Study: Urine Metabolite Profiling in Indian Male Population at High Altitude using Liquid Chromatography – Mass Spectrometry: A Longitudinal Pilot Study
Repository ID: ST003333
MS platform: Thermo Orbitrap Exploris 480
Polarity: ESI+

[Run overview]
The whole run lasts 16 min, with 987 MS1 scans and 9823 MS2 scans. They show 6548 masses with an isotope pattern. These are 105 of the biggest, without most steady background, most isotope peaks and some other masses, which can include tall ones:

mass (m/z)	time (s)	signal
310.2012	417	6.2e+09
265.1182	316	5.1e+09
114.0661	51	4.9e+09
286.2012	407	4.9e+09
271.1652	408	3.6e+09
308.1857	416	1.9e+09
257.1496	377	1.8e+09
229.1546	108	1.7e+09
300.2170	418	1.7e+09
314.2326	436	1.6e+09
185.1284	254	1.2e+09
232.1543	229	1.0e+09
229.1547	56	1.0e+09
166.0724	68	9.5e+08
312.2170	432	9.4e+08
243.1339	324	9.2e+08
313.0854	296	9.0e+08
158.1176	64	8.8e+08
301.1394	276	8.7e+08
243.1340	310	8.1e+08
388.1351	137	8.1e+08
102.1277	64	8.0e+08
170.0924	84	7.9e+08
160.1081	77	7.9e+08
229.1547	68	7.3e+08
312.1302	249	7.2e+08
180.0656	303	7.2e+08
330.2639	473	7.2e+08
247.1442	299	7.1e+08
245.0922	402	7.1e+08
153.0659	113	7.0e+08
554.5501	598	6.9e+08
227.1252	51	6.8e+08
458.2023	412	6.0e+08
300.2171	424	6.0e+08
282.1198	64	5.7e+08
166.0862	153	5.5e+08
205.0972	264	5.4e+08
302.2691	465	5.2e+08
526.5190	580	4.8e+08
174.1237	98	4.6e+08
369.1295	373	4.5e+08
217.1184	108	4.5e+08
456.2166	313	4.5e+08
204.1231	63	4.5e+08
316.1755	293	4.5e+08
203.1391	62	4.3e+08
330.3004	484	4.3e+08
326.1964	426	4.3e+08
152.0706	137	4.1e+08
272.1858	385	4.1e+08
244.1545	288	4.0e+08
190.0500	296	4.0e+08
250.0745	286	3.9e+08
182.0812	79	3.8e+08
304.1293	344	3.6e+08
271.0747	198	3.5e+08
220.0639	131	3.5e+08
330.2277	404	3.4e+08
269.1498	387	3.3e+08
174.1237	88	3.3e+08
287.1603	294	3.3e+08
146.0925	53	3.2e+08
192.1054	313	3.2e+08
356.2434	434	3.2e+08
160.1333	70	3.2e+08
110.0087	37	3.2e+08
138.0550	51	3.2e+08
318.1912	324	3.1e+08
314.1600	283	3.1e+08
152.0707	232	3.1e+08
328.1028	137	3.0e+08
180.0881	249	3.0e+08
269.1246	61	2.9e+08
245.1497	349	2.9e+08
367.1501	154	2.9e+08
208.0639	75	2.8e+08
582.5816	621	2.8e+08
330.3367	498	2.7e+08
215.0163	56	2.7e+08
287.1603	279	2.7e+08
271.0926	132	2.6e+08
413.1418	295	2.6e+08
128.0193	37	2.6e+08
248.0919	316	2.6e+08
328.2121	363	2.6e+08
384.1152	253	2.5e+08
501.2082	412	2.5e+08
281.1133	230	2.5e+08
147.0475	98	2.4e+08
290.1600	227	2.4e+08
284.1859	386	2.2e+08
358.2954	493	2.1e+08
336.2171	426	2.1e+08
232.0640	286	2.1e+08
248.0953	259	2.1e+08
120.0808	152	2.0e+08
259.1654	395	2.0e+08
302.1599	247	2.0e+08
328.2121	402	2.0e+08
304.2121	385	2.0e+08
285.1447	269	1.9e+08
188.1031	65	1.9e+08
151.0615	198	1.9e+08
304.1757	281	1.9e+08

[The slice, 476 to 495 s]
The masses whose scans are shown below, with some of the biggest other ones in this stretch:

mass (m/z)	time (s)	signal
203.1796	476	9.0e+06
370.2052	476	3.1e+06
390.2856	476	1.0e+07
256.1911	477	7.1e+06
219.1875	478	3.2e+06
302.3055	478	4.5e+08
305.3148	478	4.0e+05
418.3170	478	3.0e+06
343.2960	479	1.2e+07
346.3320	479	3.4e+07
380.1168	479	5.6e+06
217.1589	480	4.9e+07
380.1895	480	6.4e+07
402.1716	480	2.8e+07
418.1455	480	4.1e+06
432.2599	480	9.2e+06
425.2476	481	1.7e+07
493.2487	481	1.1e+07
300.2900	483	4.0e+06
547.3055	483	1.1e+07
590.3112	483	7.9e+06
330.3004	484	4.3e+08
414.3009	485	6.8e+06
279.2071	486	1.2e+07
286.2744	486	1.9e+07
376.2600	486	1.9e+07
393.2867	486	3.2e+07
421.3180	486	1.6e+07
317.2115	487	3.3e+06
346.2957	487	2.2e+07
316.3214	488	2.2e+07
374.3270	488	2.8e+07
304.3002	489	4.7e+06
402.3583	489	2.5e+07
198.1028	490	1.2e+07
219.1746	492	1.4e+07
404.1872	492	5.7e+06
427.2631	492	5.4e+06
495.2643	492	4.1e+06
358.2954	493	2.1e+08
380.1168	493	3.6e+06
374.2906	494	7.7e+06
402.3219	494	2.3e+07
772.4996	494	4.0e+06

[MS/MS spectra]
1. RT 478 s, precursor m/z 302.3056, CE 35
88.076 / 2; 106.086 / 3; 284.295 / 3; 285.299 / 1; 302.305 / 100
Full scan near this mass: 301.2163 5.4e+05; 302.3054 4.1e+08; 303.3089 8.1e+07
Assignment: Ion formula C18H40NO2+; adduct and structure open.
Assigned peaks:
m/z 284.295 C18H38NO+ (H2O lost)
m/z 302.305 precursor

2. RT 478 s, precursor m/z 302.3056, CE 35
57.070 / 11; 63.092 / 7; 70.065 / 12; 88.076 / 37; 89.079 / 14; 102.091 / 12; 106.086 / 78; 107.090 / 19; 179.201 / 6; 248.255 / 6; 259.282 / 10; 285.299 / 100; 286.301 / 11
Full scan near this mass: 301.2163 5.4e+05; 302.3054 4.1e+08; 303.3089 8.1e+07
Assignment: Ion formula C18H40NO2+; adduct and structure open. Some main peaks are unassigned, so the spectrum may be mixed.

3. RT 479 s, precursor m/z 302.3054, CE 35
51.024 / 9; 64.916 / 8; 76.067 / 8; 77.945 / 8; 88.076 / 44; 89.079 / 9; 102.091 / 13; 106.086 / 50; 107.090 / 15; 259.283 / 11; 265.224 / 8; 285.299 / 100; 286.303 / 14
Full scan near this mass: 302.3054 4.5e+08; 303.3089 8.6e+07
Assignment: Ion formula C18H40NO2+; adduct and structure open. Some main peaks are unassigned, so the spectrum may be mixed.

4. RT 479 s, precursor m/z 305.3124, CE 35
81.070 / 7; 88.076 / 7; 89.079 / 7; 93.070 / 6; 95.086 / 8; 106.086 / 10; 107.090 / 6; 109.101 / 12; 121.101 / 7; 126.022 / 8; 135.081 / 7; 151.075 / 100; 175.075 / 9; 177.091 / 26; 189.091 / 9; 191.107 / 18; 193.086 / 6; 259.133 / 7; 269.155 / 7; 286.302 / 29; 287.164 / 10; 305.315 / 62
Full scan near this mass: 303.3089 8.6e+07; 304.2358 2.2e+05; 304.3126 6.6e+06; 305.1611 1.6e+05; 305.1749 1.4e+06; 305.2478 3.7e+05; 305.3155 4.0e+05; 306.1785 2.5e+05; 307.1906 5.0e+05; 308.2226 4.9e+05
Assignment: Low-mass fragments fit 95.086 C7H11+, 93.070 C7H9+, 88.076 C4H10NO+, 81.070 C6H9+.

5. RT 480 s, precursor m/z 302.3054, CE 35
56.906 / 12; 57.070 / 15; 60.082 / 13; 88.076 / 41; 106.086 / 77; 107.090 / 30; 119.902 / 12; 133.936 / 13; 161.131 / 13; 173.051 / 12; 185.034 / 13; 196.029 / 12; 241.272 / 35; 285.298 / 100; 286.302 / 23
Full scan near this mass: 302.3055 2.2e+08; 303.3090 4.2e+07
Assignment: Ion formula probably C18H40NO2+. Some main peaks are unassigned, so the spectrum may be mixed.

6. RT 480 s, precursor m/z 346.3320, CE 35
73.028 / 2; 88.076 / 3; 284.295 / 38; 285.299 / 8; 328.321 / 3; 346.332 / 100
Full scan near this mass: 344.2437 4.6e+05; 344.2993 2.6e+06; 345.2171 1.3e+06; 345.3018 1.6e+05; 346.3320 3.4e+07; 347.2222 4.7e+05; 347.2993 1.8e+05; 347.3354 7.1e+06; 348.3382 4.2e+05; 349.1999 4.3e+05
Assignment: Tentatively 2-[2-(2-hydroxyethoxy)ethyl-tetradecylamino]ethanol, CCCCCCCCCCCCCCN(CCO)CCOCCO or a related isomer (C20H43NO3, [M+H]+).
Assigned peaks:
m/z 73.028 C3H5O2+
m/z 88.076 C4H10NO+
m/z 284.295 C18H38NO+ (C2H6O2 lost)
m/z 328.321 C20H42NO2+ (H2O lost)
m/z 346.332 precursor

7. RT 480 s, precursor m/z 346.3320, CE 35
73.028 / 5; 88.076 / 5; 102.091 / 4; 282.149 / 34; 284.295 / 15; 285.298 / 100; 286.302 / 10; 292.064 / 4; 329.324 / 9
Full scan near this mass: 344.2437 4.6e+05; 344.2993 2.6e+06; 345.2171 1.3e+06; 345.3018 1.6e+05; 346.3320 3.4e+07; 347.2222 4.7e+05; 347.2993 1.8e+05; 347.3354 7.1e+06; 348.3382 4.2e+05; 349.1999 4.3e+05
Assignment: Ion formula C20H44NO3+; adduct and structure open. This scan alone may not settle the call. Some main peaks are unassigned, so the spectrum may be mixed.

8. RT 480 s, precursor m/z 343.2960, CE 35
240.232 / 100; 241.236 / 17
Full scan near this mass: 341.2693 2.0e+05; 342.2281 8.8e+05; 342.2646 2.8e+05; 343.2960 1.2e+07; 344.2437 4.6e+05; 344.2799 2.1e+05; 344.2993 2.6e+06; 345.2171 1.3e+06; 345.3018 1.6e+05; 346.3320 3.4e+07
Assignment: Ion formula C19H39N2O3+; adduct and structure open. Likely class: Carboxylic acids and derivatives.
Assigned peaks:
m/z 240.232 C15H30NO+

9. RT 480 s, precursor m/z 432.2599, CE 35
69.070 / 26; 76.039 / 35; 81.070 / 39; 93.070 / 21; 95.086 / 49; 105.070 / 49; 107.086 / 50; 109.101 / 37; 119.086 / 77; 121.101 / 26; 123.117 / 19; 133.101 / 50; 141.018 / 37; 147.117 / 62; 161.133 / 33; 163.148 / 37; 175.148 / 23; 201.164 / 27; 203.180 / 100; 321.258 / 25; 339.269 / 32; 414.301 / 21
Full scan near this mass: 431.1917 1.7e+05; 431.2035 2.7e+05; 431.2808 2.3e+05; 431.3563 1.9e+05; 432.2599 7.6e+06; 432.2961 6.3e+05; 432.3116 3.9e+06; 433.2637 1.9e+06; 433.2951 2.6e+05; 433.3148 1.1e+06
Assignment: Ion formula C21H38NO8+; adduct and structure open.
Assigned peaks:
m/z 69.070 C5H9+
m/z 81.070 C6H9+
m/z 93.070 C7H9+
m/z 95.086 C7H11+
m/z 105.070 C8H9+
m/z 107.086 C8H11+
m/z 109.101 C8H13+
m/z 119.086 C9H11+
m/z 121.101 C9H13+
m/z 123.117 C9H15+
m/z 133.101 C10H13+
m/z 141.018 C6H5O4+
m/z 147.117 C11H15+
m/z 161.133 C12H17+
m/z 163.148 C12H19+
m/z 175.148 C13H19+
m/z 201.164 C15H21+
m/z 203.180 C15H23+

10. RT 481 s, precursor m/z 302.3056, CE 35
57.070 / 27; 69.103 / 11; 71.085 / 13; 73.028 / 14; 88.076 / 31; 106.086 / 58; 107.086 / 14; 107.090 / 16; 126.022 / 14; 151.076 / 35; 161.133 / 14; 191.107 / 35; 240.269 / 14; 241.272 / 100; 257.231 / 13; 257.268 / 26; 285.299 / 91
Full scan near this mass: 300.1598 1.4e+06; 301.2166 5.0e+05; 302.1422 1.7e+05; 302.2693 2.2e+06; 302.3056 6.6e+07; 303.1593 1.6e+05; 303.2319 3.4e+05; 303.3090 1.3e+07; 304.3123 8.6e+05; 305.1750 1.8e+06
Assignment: Ion formula C18H40NO2+; adduct and structure open. Some main peaks are unassigned, so the spectrum may be mixed.

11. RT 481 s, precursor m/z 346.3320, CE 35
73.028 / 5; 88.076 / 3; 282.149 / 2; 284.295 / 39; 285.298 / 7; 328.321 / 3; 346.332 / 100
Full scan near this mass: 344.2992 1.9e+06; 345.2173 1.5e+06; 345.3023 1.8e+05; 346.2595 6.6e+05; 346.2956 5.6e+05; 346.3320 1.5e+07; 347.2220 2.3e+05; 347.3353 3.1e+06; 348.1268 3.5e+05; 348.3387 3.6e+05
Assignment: Likely 2-[2-(2-hydroxyethoxy)ethyl-tetradecylamino]ethanol, CCCCCCCCCCCCCCN(CCO)CCOCCO or a close isomer (C20H43NO3, [M+H]+).
Assigned peaks:
m/z 73.028 C3H5O2+
m/z 88.076 C4H10NO+
m/z 284.295 C18H38NO+ (C2H6O2 lost)
m/z 328.321 C20H42NO2+ (H2O lost)
m/z 346.332 precursor

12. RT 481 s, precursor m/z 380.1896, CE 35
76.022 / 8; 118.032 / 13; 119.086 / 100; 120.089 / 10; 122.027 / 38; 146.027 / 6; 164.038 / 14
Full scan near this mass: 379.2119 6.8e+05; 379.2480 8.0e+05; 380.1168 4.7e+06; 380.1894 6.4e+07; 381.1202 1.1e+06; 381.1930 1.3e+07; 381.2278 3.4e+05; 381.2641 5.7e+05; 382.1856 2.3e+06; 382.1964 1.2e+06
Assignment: C20H30NO4S+; most likely C20H29NO4S as [M+H]+. No structure assigned.
Assigned peaks:
m/z 76.022 C2H6NS+
m/z 118.032 C4H8NOS+
m/z 119.086 C9H11+
m/z 122.027 C3H8NO2S+
m/z 146.027 C5H8NO2S+
m/z 164.038 C5H10NO3S+

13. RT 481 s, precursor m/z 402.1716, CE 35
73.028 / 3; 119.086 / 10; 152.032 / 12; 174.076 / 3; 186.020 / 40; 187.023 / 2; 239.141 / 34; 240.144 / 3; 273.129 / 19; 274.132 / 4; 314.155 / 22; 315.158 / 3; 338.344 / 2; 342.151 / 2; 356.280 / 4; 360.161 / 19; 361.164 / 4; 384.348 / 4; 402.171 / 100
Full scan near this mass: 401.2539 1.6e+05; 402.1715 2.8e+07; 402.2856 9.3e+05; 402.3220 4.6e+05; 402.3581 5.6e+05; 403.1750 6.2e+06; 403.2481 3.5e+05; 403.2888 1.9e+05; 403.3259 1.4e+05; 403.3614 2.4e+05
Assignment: Appears at about the same time as scan 12, and the two masses fit one molecule, C20H29NO4S, as [M+H]+ there and [M+Na]+ here. The ion is then C20H29NNaO4S+.
Assigned peaks:
m/z 73.028 C3H5O2+
m/z 119.086 C9H11+
m/z 152.032 C5H7NNaO3+
m/z 174.076 C7H12NO4+
m/z 239.141 C15H20NaO+
m/z 273.129 C15H22NaOS+
m/z 314.155 C17H25NNaOS+ (C3H4O3 lost)
m/z 342.151 C18H25NNaO2S+ (C2H4O2 lost)
m/z 360.161 C18H27NNaO3S+ (C2H2O lost)
m/z 402.171 precursor

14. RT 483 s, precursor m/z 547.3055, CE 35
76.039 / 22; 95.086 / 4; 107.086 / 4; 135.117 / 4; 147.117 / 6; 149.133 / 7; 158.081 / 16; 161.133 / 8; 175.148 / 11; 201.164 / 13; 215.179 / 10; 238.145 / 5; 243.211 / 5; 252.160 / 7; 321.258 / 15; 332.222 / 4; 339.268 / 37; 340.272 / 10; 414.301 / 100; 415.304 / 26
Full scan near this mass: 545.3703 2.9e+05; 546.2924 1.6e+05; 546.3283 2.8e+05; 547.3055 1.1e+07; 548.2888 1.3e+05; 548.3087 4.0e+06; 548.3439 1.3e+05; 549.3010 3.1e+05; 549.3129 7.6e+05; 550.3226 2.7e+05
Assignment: Ion formula C26H47N2O8S+; adduct and structure open.

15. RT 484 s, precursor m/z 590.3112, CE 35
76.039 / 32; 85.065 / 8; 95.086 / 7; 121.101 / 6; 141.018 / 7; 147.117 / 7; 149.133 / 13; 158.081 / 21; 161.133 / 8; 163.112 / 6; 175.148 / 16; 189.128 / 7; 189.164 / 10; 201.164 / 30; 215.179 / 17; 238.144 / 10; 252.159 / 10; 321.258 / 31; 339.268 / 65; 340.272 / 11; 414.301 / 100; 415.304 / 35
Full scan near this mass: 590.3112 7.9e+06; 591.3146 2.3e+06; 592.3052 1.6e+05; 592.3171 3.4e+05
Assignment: Ranked ion formulas (unconfirmed): C27H48N3O9S+ 0.58. If right, neutral C27H47N3O9S, [M+H]+. Under C27H48N3O9S+: fragment formulas: 414.301 C26H40NO3+, 339.268 C24H35O+, 252.159 C14H22NO3+, 238.144 C13H20NO3+, 215.179 C16H23+, 201.164 C15H21+, 189.164 C14H21+, 189.128 C13H17O+, 175.148 C13H19+, 163.112 C11H15O+, 161.133 C12H17+, 158.081 C7H12NO3+, 149.133 C11H17+, 147.117 C11H15+, 141.018 C6H5O4+, 121.101 C9H13+, 95.086 C7H11+, 85.065 C5H9O+, 76.039 C2H6NO2+.

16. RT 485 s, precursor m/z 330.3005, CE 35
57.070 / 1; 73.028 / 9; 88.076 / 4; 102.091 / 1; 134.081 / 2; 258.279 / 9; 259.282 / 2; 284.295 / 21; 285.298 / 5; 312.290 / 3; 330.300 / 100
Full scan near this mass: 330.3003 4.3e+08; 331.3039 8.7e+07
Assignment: Ion formula C19H40NO3+; adduct and structure open.
Assigned peaks:
m/z 57.070 C4H9+
m/z 73.028 C3H5O2+
m/z 88.076 C4H10NO+
m/z 102.091 C5H12NO+
m/z 134.081 C5H12NO3+
m/z 258.279 C16H36NO+ (C3H4O2 lost)
m/z 284.295 C18H38NO+ (CH2O2 lost)
m/z 312.290 C19H38NO2+ (H2O lost)
m/z 330.300 precursor

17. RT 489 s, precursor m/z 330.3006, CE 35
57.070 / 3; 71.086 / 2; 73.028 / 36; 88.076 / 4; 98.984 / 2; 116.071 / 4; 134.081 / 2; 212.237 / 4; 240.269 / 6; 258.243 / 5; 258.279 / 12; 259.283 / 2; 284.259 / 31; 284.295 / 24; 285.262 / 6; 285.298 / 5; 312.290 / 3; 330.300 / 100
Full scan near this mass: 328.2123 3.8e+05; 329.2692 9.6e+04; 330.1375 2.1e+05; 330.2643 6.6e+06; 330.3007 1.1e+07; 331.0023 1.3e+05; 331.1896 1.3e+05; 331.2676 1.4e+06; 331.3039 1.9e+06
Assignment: Ion formula C19H40NO3+; adduct and structure open.
Assigned peaks:
m/z 57.070 C4H9+
m/z 71.086 C5H11+
m/z 73.028 C3H5O2+
m/z 88.076 C4H10NO+
m/z 116.071 C5H10NO2+
m/z 134.081 C5H12NO3+
m/z 212.237 C14H30N+
m/z 240.269 C16H34N+ (C3H6O3 lost)
m/z 258.243 C15H32NO2+ (C4H8O lost)
m/z 258.279 C16H36NO+ (C3H4O2 lost)
m/z 284.259 C17H34NO2+ (C2H6O lost)
m/z 284.295 C18H38NO+ (CH2O2 lost)
m/z 312.290 C19H38NO2+ (H2O lost)
m/z 330.300 precursor

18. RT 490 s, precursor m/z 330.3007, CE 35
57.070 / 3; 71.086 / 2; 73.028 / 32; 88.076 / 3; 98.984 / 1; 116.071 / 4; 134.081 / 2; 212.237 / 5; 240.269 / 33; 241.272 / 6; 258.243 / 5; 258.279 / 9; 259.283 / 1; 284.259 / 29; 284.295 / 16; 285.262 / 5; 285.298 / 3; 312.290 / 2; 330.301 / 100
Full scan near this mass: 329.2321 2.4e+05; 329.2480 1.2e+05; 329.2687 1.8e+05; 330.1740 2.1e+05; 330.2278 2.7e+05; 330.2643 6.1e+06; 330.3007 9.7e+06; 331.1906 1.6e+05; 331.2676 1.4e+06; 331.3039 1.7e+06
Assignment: Ion formula C19H40NO3+; adduct and structure open.
Assigned peaks:
m/z 57.070 C4H9+
m/z 71.086 C5H11+
m/z 73.028 C3H5O2+
m/z 88.076 C4H10NO+
m/z 116.071 C5H10NO2+
m/z 134.081 C5H12NO3+
m/z 212.237 C14H30N+
m/z 240.269 C16H34N+ (C3H6O3 lost)
m/z 258.243 C15H32NO2+ (C4H8O lost)
m/z 258.279 C16H36NO+ (C3H4O2 lost)
m/z 284.259 C17H34NO2+ (C2H6O lost)
m/z 284.295 C18H38NO+ (CH2O2 lost)
m/z 312.290 C19H38NO2+ (H2O lost)
m/z 330.301 precursor

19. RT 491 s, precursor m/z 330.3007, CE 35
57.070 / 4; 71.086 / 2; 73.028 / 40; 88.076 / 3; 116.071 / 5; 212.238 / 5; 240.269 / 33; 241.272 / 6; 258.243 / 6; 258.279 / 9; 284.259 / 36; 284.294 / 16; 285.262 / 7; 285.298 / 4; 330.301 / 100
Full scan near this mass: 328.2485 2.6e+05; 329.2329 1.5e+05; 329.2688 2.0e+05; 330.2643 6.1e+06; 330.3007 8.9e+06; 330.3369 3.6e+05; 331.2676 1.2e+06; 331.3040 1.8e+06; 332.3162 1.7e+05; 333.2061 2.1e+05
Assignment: Ion formula C19H40NO3+; adduct and structure open.
Assigned peaks:
m/z 57.070 C4H9+
m/z 71.086 C5H11+
m/z 73.028 C3H5O2+
m/z 88.076 C4H10NO+
m/z 116.071 C5H10NO2+
m/z 212.238 C14H30N+
m/z 240.269 C16H34N+ (C3H6O3 lost)
m/z 258.243 C15H32NO2+ (C4H8O lost)
m/z 258.279 C16H36NO+ (C3H4O2 lost)
m/z 284.259 C17H34NO2+ (C2H6O lost)
m/z 284.294 C18H38NO+ (CH2O2 lost)
m/z 330.301 precursor

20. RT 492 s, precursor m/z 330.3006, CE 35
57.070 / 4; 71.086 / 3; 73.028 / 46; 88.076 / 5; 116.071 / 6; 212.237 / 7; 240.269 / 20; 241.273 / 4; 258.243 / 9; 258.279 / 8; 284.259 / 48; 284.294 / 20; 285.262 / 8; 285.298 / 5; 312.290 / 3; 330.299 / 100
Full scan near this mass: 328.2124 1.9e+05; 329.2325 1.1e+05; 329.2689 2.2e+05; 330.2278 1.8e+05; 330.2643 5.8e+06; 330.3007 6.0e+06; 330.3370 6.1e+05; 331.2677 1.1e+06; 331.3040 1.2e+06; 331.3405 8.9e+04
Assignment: Ion formula C19H40NO3+; adduct and structure open.
Assigned peaks:
m/z 57.070 C4H9+
m/z 71.086 C5H11+
m/z 73.028 C3H5O2+
m/z 88.076 C4H10NO+
m/z 116.071 C5H10NO2+
m/z 212.237 C14H30N+
m/z 240.269 C16H34N+ (C3H6O3 lost)
m/z 258.243 C15H32NO2+ (C4H8O lost)
m/z 258.279 C16H36NO+ (C3H4O2 lost)
m/z 284.259 C17H34NO2+ (C2H6O lost)
m/z 284.294 C18H38NO+ (CH2O2 lost)
m/z 312.290 C19H38NO2+ (H2O lost)
m/z 330.299 precursor

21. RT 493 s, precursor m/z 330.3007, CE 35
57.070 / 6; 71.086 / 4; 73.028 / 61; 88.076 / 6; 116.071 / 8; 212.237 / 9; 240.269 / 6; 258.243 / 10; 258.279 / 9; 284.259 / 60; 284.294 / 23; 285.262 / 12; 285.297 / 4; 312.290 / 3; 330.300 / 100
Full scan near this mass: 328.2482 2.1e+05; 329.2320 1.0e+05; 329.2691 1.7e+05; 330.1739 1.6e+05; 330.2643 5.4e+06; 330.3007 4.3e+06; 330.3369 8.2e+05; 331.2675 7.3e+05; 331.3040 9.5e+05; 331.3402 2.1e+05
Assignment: Ion formula C19H40NO3+; adduct and structure open.
Assigned peaks:
m/z 57.070 C4H9+
m/z 71.086 C5H11+
m/z 73.028 C3H5O2+
m/z 88.076 C4H10NO+
m/z 116.071 C5H10NO2+
m/z 212.237 C14H30N+
m/z 240.269 C16H34N+ (C3H6O3 lost)
m/z 258.243 C15H32NO2+ (C4H8O lost)
m/z 258.279 C16H36NO+ (C3H4O2 lost)
m/z 284.259 C17H34NO2+ (C2H6O lost)
m/z 284.294 C18H38NO+ (CH2O2 lost)
m/z 312.290 C19H38NO2+ (H2O lost)
m/z 330.300 precursor

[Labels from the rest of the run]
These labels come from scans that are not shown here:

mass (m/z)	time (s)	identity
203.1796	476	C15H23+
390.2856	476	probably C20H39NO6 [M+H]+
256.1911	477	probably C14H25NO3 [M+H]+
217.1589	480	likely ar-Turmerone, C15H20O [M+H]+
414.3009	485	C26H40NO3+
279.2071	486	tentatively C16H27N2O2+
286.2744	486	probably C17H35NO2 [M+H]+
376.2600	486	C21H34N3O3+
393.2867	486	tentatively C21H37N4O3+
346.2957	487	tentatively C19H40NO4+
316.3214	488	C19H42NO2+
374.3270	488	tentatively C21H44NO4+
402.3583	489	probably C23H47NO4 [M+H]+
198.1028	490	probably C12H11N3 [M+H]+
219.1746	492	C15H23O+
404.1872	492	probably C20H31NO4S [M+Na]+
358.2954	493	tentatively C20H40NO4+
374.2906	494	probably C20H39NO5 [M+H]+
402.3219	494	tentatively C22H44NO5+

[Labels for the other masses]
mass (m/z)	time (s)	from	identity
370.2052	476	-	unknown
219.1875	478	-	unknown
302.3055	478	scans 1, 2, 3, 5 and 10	C18H40NO2+
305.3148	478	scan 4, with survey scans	probably an isotope peak of 302.3055
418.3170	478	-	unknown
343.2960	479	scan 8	C19H39N2O3+
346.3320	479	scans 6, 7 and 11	likely 2-[2-(2-hydroxyethoxy)ethyl-tetradecylamino]ethanol or an isomer, C20H43NO3 [M+H]+, usually a lab contaminant
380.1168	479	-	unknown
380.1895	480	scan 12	probably C20H29NO4S [M+H]+
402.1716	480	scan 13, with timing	probably [M+Na]+ of the molecule that gives 380.1895 (C20H29NO4S)
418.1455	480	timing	probably [M+K]+ of the molecule that gives 380.1895 (C20H29NO4S)
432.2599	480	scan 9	C21H38NO8+
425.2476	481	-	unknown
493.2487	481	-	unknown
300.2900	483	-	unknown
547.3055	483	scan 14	probably C26H47N2O8S+
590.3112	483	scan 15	unknown
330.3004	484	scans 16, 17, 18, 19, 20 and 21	C19H40NO3+
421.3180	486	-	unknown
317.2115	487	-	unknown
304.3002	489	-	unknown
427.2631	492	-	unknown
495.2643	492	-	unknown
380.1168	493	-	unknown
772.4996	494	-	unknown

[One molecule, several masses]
- At 480 s, 3 masses probably come from one molecule, C20H29NO4S: 380.1895 [M+H]+, 402.1716 [M+Na]+ and 418.1455 [M+K]+.